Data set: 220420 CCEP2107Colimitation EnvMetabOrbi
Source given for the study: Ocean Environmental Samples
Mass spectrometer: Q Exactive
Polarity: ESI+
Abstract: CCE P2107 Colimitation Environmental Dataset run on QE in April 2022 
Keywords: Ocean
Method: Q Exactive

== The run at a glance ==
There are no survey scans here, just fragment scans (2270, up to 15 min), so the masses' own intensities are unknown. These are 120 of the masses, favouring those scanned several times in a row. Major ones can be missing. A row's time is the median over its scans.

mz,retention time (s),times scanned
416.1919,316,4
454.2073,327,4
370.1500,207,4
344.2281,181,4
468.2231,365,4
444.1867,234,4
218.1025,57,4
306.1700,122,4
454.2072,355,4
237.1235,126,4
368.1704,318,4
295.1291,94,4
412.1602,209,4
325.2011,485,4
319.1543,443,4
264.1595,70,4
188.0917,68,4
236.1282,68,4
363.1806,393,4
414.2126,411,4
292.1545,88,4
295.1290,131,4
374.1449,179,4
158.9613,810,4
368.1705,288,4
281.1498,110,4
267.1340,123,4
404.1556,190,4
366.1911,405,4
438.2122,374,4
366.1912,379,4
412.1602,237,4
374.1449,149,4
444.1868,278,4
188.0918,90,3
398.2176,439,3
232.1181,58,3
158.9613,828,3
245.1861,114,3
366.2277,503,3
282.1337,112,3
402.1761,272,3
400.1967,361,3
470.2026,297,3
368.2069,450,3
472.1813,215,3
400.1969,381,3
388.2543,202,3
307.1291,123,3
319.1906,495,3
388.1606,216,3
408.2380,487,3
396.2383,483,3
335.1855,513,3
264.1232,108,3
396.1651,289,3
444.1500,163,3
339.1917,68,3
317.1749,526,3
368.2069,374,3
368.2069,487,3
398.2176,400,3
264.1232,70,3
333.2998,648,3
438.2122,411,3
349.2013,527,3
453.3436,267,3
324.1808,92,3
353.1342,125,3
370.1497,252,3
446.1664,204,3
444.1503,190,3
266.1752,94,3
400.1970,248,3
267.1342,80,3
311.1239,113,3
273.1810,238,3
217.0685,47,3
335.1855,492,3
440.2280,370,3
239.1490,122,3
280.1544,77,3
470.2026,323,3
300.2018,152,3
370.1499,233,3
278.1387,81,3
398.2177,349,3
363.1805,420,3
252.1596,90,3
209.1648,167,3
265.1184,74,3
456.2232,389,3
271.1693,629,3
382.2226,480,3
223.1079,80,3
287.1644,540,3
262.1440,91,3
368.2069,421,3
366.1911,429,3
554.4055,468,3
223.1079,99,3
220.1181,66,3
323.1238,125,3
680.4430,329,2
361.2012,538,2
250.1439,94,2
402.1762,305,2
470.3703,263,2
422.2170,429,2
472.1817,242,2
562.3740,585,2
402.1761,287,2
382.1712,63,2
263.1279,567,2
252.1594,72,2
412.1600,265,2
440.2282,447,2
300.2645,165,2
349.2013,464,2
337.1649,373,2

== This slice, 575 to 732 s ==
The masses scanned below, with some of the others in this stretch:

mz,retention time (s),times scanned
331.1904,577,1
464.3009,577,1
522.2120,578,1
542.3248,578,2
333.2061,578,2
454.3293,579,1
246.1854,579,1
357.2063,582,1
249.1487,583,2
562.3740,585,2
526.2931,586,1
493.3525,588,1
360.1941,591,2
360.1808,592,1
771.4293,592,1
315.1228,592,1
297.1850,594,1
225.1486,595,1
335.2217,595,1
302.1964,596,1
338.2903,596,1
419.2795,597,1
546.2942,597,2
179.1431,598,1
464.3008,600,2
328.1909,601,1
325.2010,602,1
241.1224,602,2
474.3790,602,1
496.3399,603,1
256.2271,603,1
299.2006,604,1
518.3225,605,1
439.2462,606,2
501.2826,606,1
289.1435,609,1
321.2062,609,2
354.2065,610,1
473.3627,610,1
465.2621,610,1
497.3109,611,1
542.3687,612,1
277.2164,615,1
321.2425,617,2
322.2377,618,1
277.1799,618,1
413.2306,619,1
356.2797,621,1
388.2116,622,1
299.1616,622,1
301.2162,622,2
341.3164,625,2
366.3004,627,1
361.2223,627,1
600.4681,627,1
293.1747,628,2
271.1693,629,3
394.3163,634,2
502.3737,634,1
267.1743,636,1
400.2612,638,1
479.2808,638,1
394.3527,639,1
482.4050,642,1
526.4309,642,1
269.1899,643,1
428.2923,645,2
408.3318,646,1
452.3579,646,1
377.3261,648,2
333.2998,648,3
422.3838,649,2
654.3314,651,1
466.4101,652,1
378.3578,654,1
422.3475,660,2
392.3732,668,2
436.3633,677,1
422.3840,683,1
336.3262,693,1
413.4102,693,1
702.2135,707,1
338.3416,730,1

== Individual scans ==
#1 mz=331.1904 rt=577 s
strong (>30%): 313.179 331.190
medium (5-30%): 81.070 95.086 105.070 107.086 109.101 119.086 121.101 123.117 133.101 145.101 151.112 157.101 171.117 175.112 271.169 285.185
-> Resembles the [M+H]+ spectrum of 3,8,12,16-tetramethyl-7,18-dioxatricyclo[13.3.0.06,8]octadeca-2,11,15-trien-17-one (CC1=CCCC2(C)OC2CCC(C)=CC2OC(=O)C(C)=C2CC1, m/z 317.2111); the precursor differs by +O -H2. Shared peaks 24, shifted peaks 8. That gives C20H26O4 ([M+H]+). The scaffold is a hypothesis.
Peak assignments:
m/z 81.070 C6H9+
m/z 95.086 C7H11+
m/z 105.070 C8H9+
m/z 107.086 C8H11+
m/z 109.101 C8H13+
m/z 119.086 C9H11+
m/z 121.101 C9H13+
m/z 133.101 C10H13+
m/z 151.112 C10H15O+
m/z 157.101 C12H13+
m/z 171.117 C13H15+
m/z 175.112 C12H15O+
m/z 271.169 C18H23O2+ loss of C2H4O2
m/z 285.185 C19H25O2+ loss of CH2O2
m/z 313.179 C20H25O3+ loss of H2O
m/z 331.190 C20H27O4+ (precursor)

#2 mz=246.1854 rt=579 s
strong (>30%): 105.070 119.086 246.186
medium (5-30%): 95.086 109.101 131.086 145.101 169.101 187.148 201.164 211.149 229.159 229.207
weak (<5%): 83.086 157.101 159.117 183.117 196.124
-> Ion formula C16H24NO+; adduct and structure open. Estimated probability 1.00.
Peak assignments:
m/z 95.086 C7H11+
m/z 105.070 C8H9+
m/z 109.101 C8H13+
m/z 119.086 C9H11+
m/z 131.086 C10H11+
m/z 169.101 C13H13+
m/z 187.148 C14H19+ loss of C2H5NO
m/z 201.164 C15H21+ loss of CH3NO
m/z 211.149 C16H19+ loss of H2O + NH3
m/z 229.159 C16H21O+ loss of NH3
m/z 246.186 C16H24NO+ (precursor)

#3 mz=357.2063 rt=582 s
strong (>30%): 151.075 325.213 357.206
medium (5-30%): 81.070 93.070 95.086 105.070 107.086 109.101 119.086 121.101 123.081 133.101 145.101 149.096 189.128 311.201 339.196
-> Ion formula C22H29O4+; adduct and structure open. Estimated probability 1.00.
Peak assignments:
m/z 81.070 C6H9+
m/z 93.070 C7H9+
m/z 95.086 C7H11+
m/z 105.070 C8H9+
m/z 107.086 C8H11+
m/z 109.101 C8H13+
m/z 119.086 C9H11+
m/z 121.101 C9H13+
m/z 123.081 C8H11O+
m/z 133.101 C10H13+
m/z 149.096 C10H13O+
m/z 151.075 C9H11O2+
m/z 189.128 C13H17O+
m/z 311.201 C21H27O2+ loss of CH2O2
m/z 339.196 C22H27O3+ loss of H2O
m/z 357.206 C22H29O4+ (precursor)

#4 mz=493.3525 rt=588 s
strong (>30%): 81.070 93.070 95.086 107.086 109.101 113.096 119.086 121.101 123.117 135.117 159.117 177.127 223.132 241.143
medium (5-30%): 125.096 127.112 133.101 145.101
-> Ion formula C29H49O6+; adduct and structure open. Estimated probability 1.00.
Peak assignments:
m/z 81.070 C6H9+
m/z 93.070 C7H9+
m/z 95.086 C7H11+
m/z 107.086 C8H11+
m/z 109.101 C8H13+
m/z 113.096 C7H13O+
m/z 119.086 C9H11+
m/z 121.101 C9H13+
m/z 123.117 C9H15+
m/z 125.096 C8H13O+
m/z 127.112 C8H15O+
m/z 133.101 C10H13+
m/z 135.117 C10H15+
m/z 159.117 C12H15+
m/z 177.127 C12H17O+
m/z 223.132 C13H19O3+
m/z 241.143 C13H21O4+

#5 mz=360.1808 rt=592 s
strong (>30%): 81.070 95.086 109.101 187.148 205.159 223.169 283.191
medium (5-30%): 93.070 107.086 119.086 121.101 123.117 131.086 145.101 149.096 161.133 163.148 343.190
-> Ion formula C20H26NO5+; adduct and structure open. Estimated probability 0.91.
Peak assignments:
m/z 81.070 C6H9+
m/z 93.070 C7H9+
m/z 95.086 C7H11+
m/z 107.086 C8H11+
m/z 109.101 C8H13+
m/z 119.086 C9H11+
m/z 121.101 C9H13+
m/z 123.117 C9H15+
m/z 131.086 C10H11+
m/z 149.096 C10H13O+
m/z 161.133 C12H17+
m/z 163.148 C12H19+
m/z 187.148 C14H19+
m/z 205.159 C14H21O+
m/z 223.169 C14H23O2+

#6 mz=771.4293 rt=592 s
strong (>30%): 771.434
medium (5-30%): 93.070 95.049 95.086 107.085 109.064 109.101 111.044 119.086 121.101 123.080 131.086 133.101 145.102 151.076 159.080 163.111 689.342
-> Likely formula C41H64O12 ([M+Na]+, ion C41H64NaO12+). Another ion of the same compound would help confirm this. Estimated probability 0.74.
Peak assignments:
m/z 93.070 C7H9+
m/z 95.049 C6H7O+
m/z 95.086 C7H11+
m/z 107.085 C8H11+
m/z 109.064 C7H9O+
m/z 109.101 C8H13+
m/z 111.044 C6H7O2+
m/z 119.086 C9H11+
m/z 121.101 C9H13+
m/z 123.080 C8H11O+
m/z 131.086 C10H11+
m/z 133.101 C10H13+
m/z 151.076 C9H11O2+
m/z 159.080 C11H11O+
m/z 163.111 C11H15O+
m/z 771.434 C41H64NaO12+ (precursor)

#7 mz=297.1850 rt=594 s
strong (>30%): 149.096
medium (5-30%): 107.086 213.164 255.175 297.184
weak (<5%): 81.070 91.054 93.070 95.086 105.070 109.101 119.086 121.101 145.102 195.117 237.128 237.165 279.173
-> Ion formula C20H25O2+; adduct and structure open. Estimated probability 1.00.
Peak assignments:
m/z 91.054 C7H7+
m/z 107.086 C8H11+
m/z 149.096 C10H13O+
m/z 213.164 C16H21+ loss of C4H4O2
m/z 255.175 C18H23O+ loss of C2H2O
m/z 297.184 C20H25O2+ (precursor)

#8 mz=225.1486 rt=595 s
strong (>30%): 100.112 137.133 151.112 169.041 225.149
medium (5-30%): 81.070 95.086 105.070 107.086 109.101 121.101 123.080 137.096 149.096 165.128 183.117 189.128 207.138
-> Likely formula C13H20O3 ([M+H]+, ion C13H21O3+). Estimated probability 0.85.
Possible structures for C13H20O3 [M+H]+ (probability):
Methyl jasmonate, CCC=CCC1C(=O)CCC1CC(=O)OC 0.16
something else 0.84
Peak assignments:
m/z 81.070 C6H9+
m/z 95.086 C7H11+
m/z 105.070 C8H9+
m/z 107.086 C8H11+
m/z 109.101 C8H13+
m/z 121.101 C9H13+
m/z 123.080 C8H11O+
m/z 137.096 C9H13O+ loss of C4H8O2
m/z 137.133 C10H17+ loss of C3H4O3
m/z 149.096 C10H13O+ loss of C3H8O2
m/z 151.112 C10H15O+ loss of C3H6O2
m/z 165.128 C11H17O+ loss of C2H4O2
m/z 189.128 C13H17O+ loss of 2 H2O
m/z 207.138 C13H19O2+ loss of H2O
m/z 225.149 C13H21O3+ (precursor)

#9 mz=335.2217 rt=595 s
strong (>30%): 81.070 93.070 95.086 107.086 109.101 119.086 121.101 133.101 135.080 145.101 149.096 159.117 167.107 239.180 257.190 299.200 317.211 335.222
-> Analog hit: FA 18:2;O3 | [M+H-2H2O]+ | delta +42.0106 | +C2H2O. (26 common, 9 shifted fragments) That gives C20H31O4+. The scaffold is a hypothesis.
Peak assignments:
m/z 81.070 C6H9+
m/z 93.070 C7H9+
m/z 95.086 C7H11+
m/z 107.086 C8H11+
m/z 109.101 C8H13+
m/z 119.086 C9H11+
m/z 121.101 C9H13+
m/z 133.101 C10H13+
m/z 135.080 C9H11O+
m/z 149.096 C10H13O+
m/z 159.117 C12H15+
m/z 167.107 C10H15O2+
m/z 239.180 C18H23+
m/z 257.190 C18H25O+ loss of C2H6O3
m/z 299.200 C20H27O2+ loss of 2 H2O
m/z 317.211 C20H29O3+ loss of H2O
m/z 335.222 C20H31O4+ (precursor)

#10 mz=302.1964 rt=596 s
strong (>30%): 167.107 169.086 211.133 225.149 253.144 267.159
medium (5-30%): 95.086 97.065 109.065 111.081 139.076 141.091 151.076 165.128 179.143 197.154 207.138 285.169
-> Ion formula C15H28NO5+; adduct and structure open. Estimated probability 1.00.
Peak assignments:
m/z 95.086 C7H11+
m/z 97.065 C6H9O+
m/z 109.065 C7H9O+
m/z 111.081 C7H11O+
m/z 139.076 C8H11O2+
m/z 141.091 C8H13O2+
m/z 151.076 C9H11O2+
m/z 165.128 C11H17O+
m/z 167.107 C10H15O2+
m/z 169.086 C9H13O3+
m/z 179.143 C12H19O+
m/z 197.154 C12H21O2+
m/z 207.138 C13H19O2+
m/z 211.133 C12H19O3+ loss of C3H9NO2
m/z 225.149 C13H21O3+ loss of C2H7NO2
m/z 253.144 C14H21O4+
m/z 267.159 C15H23O4+ loss of H2O + NH3
m/z 285.169 C15H25O5+ loss of NH3

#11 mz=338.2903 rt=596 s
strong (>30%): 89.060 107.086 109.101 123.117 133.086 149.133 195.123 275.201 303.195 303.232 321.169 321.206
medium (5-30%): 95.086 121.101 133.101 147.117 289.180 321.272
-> Likely formula C17H36O5 ([M+NH4]+, ion C17H40NO5+). Estimated probability 0.97.
Peak assignments:
m/z 95.086 C7H11+
m/z 107.086 C8H11+
m/z 109.101 C8H13+
m/z 121.101 C9H13+
m/z 123.117 C9H15+
m/z 133.101 C10H13+
m/z 147.117 C11H15+
m/z 149.133 C11H17+
m/z 195.123 C8H19O5+

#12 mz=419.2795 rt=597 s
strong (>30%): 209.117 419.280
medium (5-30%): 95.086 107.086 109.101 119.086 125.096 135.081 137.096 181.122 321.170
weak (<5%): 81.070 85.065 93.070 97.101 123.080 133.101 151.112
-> Ion formula C25H39O5+; adduct and structure open. Estimated probability 1.00. Likely class: Prenol lipids.
Peak assignments:
m/z 81.070 C6H9+
m/z 85.065 C5H9O+
m/z 93.070 C7H9+
m/z 95.086 C7H11+
m/z 97.101 C7H13+
m/z 107.086 C8H11+
m/z 109.101 C8H13+
m/z 119.086 C9H11+
m/z 123.080 C8H11O+
m/z 125.096 C8H13O+
m/z 133.101 C10H13+
m/z 135.081 C9H11O+
m/z 137.096 C9H13O+
m/z 151.112 C10H15O+
m/z 181.122 C11H17O2+
m/z 209.117 C12H17O3+
m/z 321.170 C18H25O5+ loss of C7H14
m/z 419.280 C25H39O5+ (precursor)

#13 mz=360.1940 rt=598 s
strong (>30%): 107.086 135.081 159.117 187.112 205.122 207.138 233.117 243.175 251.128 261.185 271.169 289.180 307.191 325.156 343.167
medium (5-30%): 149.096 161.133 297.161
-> Ion formula C18H31ClNO4+; adduct and structure open. Estimated probability 0.91.
Peak assignments:
m/z 107.086 C8H11+
m/z 135.081 C9H11O+
m/z 149.096 C10H13O+
m/z 159.117 C12H15+
m/z 161.133 C12H17+
m/z 187.112 C13H15O+
m/z 207.138 C13H19O2+
m/z 243.175 C17H23O+
m/z 261.185 C17H25O2+
m/z 297.161 C17H26ClO2+ loss of CH5NO2
m/z 325.156 C18H26ClO3+ loss of H2O + NH3
m/z 343.167 C18H28ClO4+ loss of NH3

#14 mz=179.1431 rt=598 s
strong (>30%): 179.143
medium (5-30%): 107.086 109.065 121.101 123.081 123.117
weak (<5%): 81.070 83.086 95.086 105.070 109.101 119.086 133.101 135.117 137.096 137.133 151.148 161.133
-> Ion formula C12H19O+; adduct and structure open. Estimated probability 1.00.
Peak assignments:
m/z 81.070 C6H9+ loss of C6H10O
m/z 83.086 C6H11+ loss of C6H8O
m/z 95.086 C7H11+ loss of C5H8O
m/z 105.070 C8H9+ loss of C4H10O
m/z 107.086 C8H11+ loss of C4H8O
m/z 109.065 C7H9O+ loss of C5H10
m/z 109.101 C8H13+ loss of C4H6O
m/z 119.086 C9H11+ loss of C3H8O
m/z 121.101 C9H13+ loss of C3H6O
m/z 123.081 C8H11O+ loss of C4H8
m/z 123.117 C9H15+ loss of C3H4O
m/z 133.101 C10H13+ loss of C2H6O
m/z 135.117 C10H15+ loss of C2H4O
m/z 137.096 C9H13O+ loss of C3H6
m/z 137.133 C10H17+ loss of C2H2O
m/z 151.148 C11H19+ loss of CO
m/z 161.133 C12H17+ loss of H2O
m/z 179.143 C12H19O+ (precursor)

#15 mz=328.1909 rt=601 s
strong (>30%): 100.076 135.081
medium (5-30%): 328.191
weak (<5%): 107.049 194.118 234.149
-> Ion formula C20H26NO3+; adduct and structure open. Estimated probability 1.00.
Peak assignments:
m/z 100.076 C5H10NO+
m/z 135.081 C9H11O+
m/z 328.191 C20H26NO3+ (precursor)

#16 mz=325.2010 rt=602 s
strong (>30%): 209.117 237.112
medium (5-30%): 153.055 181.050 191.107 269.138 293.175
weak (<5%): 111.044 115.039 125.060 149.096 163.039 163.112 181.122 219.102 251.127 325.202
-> Best ion formula, uncertain: C18H29O5+. Estimated probability 0.84.
Peak assignments:
m/z 111.044 C6H7O2+
m/z 153.055 C8H9O3+
m/z 181.050 C9H9O4+
m/z 191.107 C12H15O2+
m/z 209.117 C12H17O3+
m/z 237.112 C13H17O4+ loss of C5H12O
m/z 269.138 C14H21O5+ loss of C4H8
m/z 293.175 C17H25O4+ loss of CH4O
m/z 325.202 C18H29O5+ (precursor)

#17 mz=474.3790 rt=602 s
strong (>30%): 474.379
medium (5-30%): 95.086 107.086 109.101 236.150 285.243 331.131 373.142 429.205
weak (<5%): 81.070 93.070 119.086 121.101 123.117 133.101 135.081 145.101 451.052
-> [M+H]+ of LDGTS 16:0, C26H51NO6 (rule-based lipid annotation).
Peak assignments:
m/z 81.070 C6H9+
m/z 93.070 C7H9+
m/z 95.086 C7H11+
m/z 107.086 C8H11+
m/z 109.101 C8H13+
m/z 119.086 C9H11+
m/z 121.101 C9H13+
m/z 123.117 C9H15+
m/z 133.101 C10H13+
m/z 135.081 C9H11O+
m/z 236.150 C10H22NO5+
m/z 285.243 C17H33O3+
m/z 474.379 C26H52NO6+ (precursor)

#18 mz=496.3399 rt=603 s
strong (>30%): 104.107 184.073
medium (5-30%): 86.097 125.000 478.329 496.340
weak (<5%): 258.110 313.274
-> [M+H]+ of LPC 16:0, C24H50NO7P (rule-based lipid annotation).
Peak assignments:
m/z 86.097 C5H12N+
m/z 104.107 C5H14NO+
m/z 125.000 C2H6O4P+
m/z 184.073 C5H15NO4P+
m/z 478.329 C24H49NO6P+ loss of H2O
m/z 496.340 C24H51NO7P+ (precursor)

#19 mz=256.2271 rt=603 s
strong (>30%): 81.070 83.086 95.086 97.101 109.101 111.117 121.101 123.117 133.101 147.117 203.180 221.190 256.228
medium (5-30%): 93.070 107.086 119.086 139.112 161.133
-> Ion formula C15H30NO2+; adduct and structure open. Estimated probability 0.99.
Peak assignments:
m/z 81.070 C6H9+
m/z 83.086 C6H11+
m/z 93.070 C7H9+
m/z 95.086 C7H11+
m/z 97.101 C7H13+
m/z 107.086 C8H11+
m/z 109.101 C8H13+
m/z 111.117 C8H15+
m/z 119.086 C9H11+
m/z 121.101 C9H13+
m/z 123.117 C9H15+
m/z 133.101 C10H13+
m/z 139.112 C9H15O+
m/z 161.133 C12H17+
m/z 203.180 C15H23+ loss of 2 H2O + NH3
m/z 221.190 C15H25O+ loss of H2O + NH3
m/z 256.228 C15H30NO2+ (precursor)

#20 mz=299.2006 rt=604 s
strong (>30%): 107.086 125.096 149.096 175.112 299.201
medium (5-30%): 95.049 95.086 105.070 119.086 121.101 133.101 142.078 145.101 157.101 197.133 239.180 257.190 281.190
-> Ion formula C20H27O2+; adduct and structure open. Estimated probability 1.00.
Peak assignments:
m/z 95.049 C6H7O+
m/z 95.086 C7H11+
m/z 105.070 C8H9+
m/z 107.086 C8H11+
m/z 119.086 C9H11+
m/z 121.101 C9H13+
m/z 125.096 C8H13O+
m/z 133.101 C10H13+
m/z 142.078 C11H10+•
m/z 149.096 C10H13O+
m/z 157.101 C12H13+
m/z 175.112 C12H15O+
m/z 197.133 C15H17+
m/z 239.180 C18H23+ loss of C2H4O2
m/z 257.190 C18H25O+ loss of C2H2O
m/z 281.190 C20H25O+ loss of H2O
m/z 299.201 C20H27O2+ (precursor)

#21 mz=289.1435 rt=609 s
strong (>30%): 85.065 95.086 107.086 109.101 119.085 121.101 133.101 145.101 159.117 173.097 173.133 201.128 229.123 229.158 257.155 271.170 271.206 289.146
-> Ion formula C17H21O4+; adduct and structure open. Estimated probability 1.00.
Peak assignments:
m/z 85.065 C5H9O+
m/z 95.086 C7H11+
m/z 107.086 C8H11+
m/z 109.101 C8H13+
m/z 119.085 C9H11+
m/z 121.101 C9H13+
m/z 133.101 C10H13+
m/z 159.117 C12H15+
m/z 173.097 C12H13O+
m/z 173.133 C13H17+
m/z 201.128 C14H17O+ loss of C3H4O3
m/z 229.123 C15H17O2+ loss of C2H4O2
m/z 289.146 C17H21O4+ (precursor)

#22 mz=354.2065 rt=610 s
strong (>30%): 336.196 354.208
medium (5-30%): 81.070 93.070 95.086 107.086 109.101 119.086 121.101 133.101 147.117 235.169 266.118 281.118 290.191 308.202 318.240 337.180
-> Ion formula C22H28NO3+; adduct and structure open. Estimated probability 1.00.
Peak assignments:
m/z 81.070 C6H9+
m/z 93.070 C7H9+
m/z 95.086 C7H11+
m/z 107.086 C8H11+
m/z 109.101 C8H13+
m/z 119.086 C9H11+
m/z 121.101 C9H13+
m/z 133.101 C10H13+
m/z 147.117 C11H15+
m/z 235.169 C15H23O2+
m/z 266.118 C17H16NO2+ loss of C5H12O
m/z 281.118 C18H17O3+ loss of C4H11N
m/z 290.191 C21H24N+ loss of CH2O2 + H2O
m/z 308.202 C21H26NO+ loss of CH2O2
m/z 336.196 C22H26NO2+ loss of H2O
m/z 337.180 C22H25O3+ loss of NH3
m/z 354.208 C22H28NO3+ (precursor)

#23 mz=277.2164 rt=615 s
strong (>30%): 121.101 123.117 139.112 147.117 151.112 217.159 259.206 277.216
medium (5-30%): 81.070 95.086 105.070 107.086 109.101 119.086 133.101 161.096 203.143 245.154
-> Ion formula C18H29O2+; adduct and structure open. Estimated probability 1.00.
Peak assignments:
m/z 81.070 C6H9+
m/z 95.086 C7H11+
m/z 105.070 C8H9+
m/z 107.086 C8H11+
m/z 109.101 C8H13+
m/z 119.086 C9H11+
m/z 121.101 C9H13+
m/z 123.117 C9H15+
m/z 133.101 C10H13+
m/z 139.112 C9H15O+
m/z 147.117 C11H15+
m/z 151.112 C10H15O+
m/z 161.096 C11H13O+
m/z 203.143 C14H19O+ loss of C4H10O
m/z 217.159 C15H21O+ loss of C3H8O
m/z 259.206 C18H27O+ loss of H2O
m/z 277.216 C18H29O2+ (precursor)

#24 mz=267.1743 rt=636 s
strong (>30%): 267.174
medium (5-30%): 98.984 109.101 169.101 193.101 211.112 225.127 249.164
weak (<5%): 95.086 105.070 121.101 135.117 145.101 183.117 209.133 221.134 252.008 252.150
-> Ion formula C19H23O+; adduct and structure open. Estimated probability 1.00.
Peak assignments:
m/z 95.086 C7H11+
m/z 105.070 C8H9+
m/z 109.101 C8H13+
m/z 121.101 C9H13+
m/z 135.117 C10H15+
m/z 169.101 C13H13+ loss of C6H10O
m/z 183.117 C14H15+ loss of C5H8O
m/z 193.101 C15H13+ loss of C4H10O
m/z 209.133 C16H17+ loss of C3H6O
m/z 211.112 C15H15O+ loss of C4H8
m/z 225.127 C16H17O+ loss of C3H6
m/z 249.164 C19H21+ loss of H2O
m/z 252.150 C18H20O+•
m/z 267.174 C19H23O+ (precursor)

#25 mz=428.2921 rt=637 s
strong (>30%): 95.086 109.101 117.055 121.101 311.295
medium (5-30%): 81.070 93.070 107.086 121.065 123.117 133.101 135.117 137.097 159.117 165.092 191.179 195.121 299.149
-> Ranked ion formulas (unconfirmed): C23H43NO4P+ 0.10. Low-mass fragments fit 165.092 C10H13O2+, 159.117 C12H15+, 137.097 C9H13O+, 135.117 C10H15+, 133.101 C10H13+, 123.117 C9H15+, 121.101 C9H13+, 121.065 C8H9O+, 117.055 C5H9O3+, 109.101 C8H13+, 107.086 C8H11+, 95.086 C7H11+, 93.070 C7H9+, 81.070 C6H9+.

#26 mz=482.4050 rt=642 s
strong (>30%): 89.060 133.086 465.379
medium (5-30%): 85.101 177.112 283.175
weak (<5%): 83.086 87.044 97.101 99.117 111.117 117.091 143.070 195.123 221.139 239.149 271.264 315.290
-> Likely formula C25H52O7 ([M+NH4]+, ion C25H56NO7+). Estimated probability 0.99.
Peak assignments:
m/z 85.101 C6H13+
m/z 97.101 C7H13+
m/z 239.149 C10H23O6+
m/z 283.175 C12H27O7+
m/z 465.379 C25H53O7+ loss of NH3

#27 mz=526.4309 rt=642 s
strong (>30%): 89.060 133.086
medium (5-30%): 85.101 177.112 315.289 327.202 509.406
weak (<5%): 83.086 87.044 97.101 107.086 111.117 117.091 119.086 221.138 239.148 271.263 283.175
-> Likely formula C27H56O8 ([M+NH4]+, ion C27H60NO8+). Estimated probability 0.95.
Possible structures for C27H56O8 [M+NH4]+ (probability):
CCCCCCCCCCCCCOCCOCCOCCOCCOCCOCCOCCO 0.19
CCCCCCCCCCCC(C)OCCOCCOCCOCCOCCOCCOCCO (in silico) 0.10
something else 0.71
Peak assignments:
m/z 85.101 C6H13+
m/z 111.117 C8H15+
m/z 117.091 C6H13O2+
m/z 119.086 C9H11+
m/z 271.263 C17H35O2+
m/z 327.202 C14H31O8+
m/z 509.406 C27H57O8+ loss of NH3

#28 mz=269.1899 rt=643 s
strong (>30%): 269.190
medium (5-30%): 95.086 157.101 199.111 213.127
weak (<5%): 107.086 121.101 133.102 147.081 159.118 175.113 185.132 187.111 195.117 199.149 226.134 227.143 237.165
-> Best ion formula, uncertain: C19H25O+. Estimated probability 0.81.
Peak assignments:
m/z 95.086 C7H11+
m/z 107.086 C8H11+
m/z 121.101 C9H13+
m/z 133.102 C10H13+
m/z 147.081 C10H11O+
m/z 157.101 C12H13+
m/z 185.132 C14H17+ loss of C5H8O
m/z 195.117 C15H15+ loss of C4H10O
m/z 199.111 C14H15O+ loss of C5H10
m/z 199.149 C15H19+ loss of C4H6O
m/z 213.127 C15H17O+ loss of C4H8
m/z 227.143 C16H19O+ loss of C3H6
m/z 237.165 C18H21+ loss of CH4O
m/z 269.190 C19H25O+ (precursor)

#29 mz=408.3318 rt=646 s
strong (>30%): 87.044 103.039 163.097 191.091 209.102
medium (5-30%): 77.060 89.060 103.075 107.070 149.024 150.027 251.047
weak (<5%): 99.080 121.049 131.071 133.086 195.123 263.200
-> Likely formula C21H42O6 ([M+NH4]+, ion C21H46NO6+). Estimated probability 0.91.
Peak assignments:
m/z 77.060 C3H9O2+
m/z 87.044 C4H7O2+
m/z 103.039 C4H7O3+
m/z 103.075 C5H11O2+
m/z 107.070 C4H11O3+
m/z 163.097 C7H15O4+
m/z 191.091 C8H15O5+
m/z 209.102 C8H17O6+

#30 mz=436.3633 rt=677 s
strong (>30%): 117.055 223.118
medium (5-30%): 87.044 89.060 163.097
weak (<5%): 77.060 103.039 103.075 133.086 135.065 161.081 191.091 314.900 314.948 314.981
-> Likely formula C23H46O6 ([M+NH4]+, ion C23H50NO6+). Estimated probability 0.98.
Possible structures for C23H46O6 [M+NH4]+ (probability):
CCCCCCCCCCCCCCOCCOCCOCCOCC(=O)OC (in silico) 0.20
something else 0.80
Peak assignments:
m/z 87.044 C4H7O2+
m/z 117.055 C5H9O3+
m/z 163.097 C7H15O4+
m/z 223.118 C9H19O6+

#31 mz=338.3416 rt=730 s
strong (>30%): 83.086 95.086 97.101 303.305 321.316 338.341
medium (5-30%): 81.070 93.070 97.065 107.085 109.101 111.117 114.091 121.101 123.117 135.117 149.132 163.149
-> [M+H]+ of FA 22:1 amide, C22H43NO. Estimated probability 0.92.
Peak assignments:
m/z 81.070 C6H9+
m/z 83.086 C6H11+
m/z 93.070 C7H9+
m/z 95.086 C7H11+
m/z 97.065 C6H9O+
m/z 97.101 C7H13+
m/z 107.085 C8H11+
m/z 109.101 C8H13+
m/z 111.117 C8H15+
m/z 114.091 C6H12NO+
m/z 121.101 C9H13+
m/z 123.117 C9H15+
m/z 135.117 C10H15+
m/z 149.132 C11H17+
m/z 163.149 C12H19+
m/z 303.305 C22H39+ loss of H2O + NH3
m/z 321.316 C22H41O+ loss of NH3
m/z 338.341 C22H44NO+ (precursor)

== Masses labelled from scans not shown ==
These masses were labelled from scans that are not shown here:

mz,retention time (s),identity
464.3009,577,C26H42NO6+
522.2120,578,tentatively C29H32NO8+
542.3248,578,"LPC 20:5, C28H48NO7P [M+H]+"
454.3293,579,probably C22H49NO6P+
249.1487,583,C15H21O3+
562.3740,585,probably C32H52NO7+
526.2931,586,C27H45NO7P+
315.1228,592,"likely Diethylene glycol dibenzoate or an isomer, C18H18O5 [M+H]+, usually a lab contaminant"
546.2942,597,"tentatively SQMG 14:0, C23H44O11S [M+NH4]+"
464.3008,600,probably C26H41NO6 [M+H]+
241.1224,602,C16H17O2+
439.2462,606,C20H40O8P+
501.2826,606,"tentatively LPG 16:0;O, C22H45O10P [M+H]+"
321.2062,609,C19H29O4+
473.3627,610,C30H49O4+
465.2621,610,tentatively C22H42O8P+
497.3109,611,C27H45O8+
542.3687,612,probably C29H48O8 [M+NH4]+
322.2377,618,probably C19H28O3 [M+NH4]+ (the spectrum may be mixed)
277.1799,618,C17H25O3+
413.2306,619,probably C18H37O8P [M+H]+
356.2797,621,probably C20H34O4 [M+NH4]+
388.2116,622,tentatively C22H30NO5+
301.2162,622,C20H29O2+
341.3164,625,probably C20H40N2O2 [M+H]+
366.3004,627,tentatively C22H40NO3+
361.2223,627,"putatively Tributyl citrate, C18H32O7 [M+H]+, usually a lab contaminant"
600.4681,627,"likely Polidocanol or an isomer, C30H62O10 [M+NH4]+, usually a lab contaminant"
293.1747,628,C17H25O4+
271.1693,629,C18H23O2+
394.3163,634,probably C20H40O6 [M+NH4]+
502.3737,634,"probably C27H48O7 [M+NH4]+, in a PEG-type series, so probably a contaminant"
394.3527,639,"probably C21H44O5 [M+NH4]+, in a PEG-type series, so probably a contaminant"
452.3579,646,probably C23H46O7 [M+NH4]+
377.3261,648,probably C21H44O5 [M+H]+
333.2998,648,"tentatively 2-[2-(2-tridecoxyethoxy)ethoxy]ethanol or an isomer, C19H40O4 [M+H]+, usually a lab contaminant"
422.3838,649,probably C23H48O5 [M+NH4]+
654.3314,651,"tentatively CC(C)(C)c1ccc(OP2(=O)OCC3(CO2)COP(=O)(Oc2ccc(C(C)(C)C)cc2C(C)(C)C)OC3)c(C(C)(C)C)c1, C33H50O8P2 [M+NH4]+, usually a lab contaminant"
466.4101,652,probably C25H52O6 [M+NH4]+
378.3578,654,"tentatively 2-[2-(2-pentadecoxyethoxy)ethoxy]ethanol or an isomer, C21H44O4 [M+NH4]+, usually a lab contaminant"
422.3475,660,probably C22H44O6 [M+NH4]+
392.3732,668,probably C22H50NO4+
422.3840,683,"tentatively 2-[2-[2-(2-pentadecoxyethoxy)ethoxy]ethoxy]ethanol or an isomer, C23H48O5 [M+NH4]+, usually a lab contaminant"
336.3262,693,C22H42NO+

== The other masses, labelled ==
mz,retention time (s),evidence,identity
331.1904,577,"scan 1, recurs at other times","probably C20H26O4 [M+H]+ (perhaps background, or a peak's tail)"
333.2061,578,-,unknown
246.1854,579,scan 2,C16H24NO+
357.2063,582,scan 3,C22H29O4+
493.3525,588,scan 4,C29H49O6+
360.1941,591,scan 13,C18H31ClNO4+
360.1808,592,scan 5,C20H26NO5+
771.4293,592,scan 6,probably C41H64O12 [M+Na]+
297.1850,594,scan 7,C20H25O2+
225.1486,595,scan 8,probably C13H20O3 [M+H]+
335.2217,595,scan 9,C20H31O4+
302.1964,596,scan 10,C15H28NO5+
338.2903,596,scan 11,probably C17H36O5 [M+NH4]+
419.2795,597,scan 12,C25H39O5+
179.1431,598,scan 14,C12H19O+
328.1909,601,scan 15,C20H26NO3+
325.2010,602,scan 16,tentatively C18H29O5+
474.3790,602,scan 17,"LDGTS 16:0, C26H51NO6 [M+H]+"
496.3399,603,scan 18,"LPC 16:0, C24H50NO7P [M+H]+"
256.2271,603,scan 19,C15H30NO2+
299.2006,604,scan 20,C20H27O2+
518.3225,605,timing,probably [M+Na]+ of the molecule that gives 496.3399 (LPC 16:0)
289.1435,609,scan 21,C17H21O4+
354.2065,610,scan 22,C22H28NO3+
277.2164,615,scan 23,C18H29O2+
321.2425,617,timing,probably [M+H-H2O]+ of the molecule that gives 356.2797 (C20H34O4)
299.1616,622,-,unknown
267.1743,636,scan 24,C19H23O+
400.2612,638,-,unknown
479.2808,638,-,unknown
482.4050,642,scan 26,"probably C25H52O7 [M+NH4]+, in a PEG-type series, so probably a contaminant"
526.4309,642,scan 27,"probably C27H56O8 [M+NH4]+, in a PEG-type series, so probably a contaminant"
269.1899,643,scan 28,tentatively C19H25O+
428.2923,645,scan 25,unknown
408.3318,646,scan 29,probably C21H42O6 [M+NH4]+
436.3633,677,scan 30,probably C23H46O6 [M+NH4]+
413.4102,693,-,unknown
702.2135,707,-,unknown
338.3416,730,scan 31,"FA 22:1 amide, C22H43NO [M+H]+, usually a lab contaminant"

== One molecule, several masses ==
- At 603 s, 2 masses probably come from one molecule, LPC 16:0 (C24H50NO7P): 496.3399 [M+H]+ and 518.3225 [M+Na]+.
- At 621 s, 2 masses probably come from one molecule, C20H34O4: 356.2797 [M+NH4]+ and 321.2425 [M+H-H2O]+.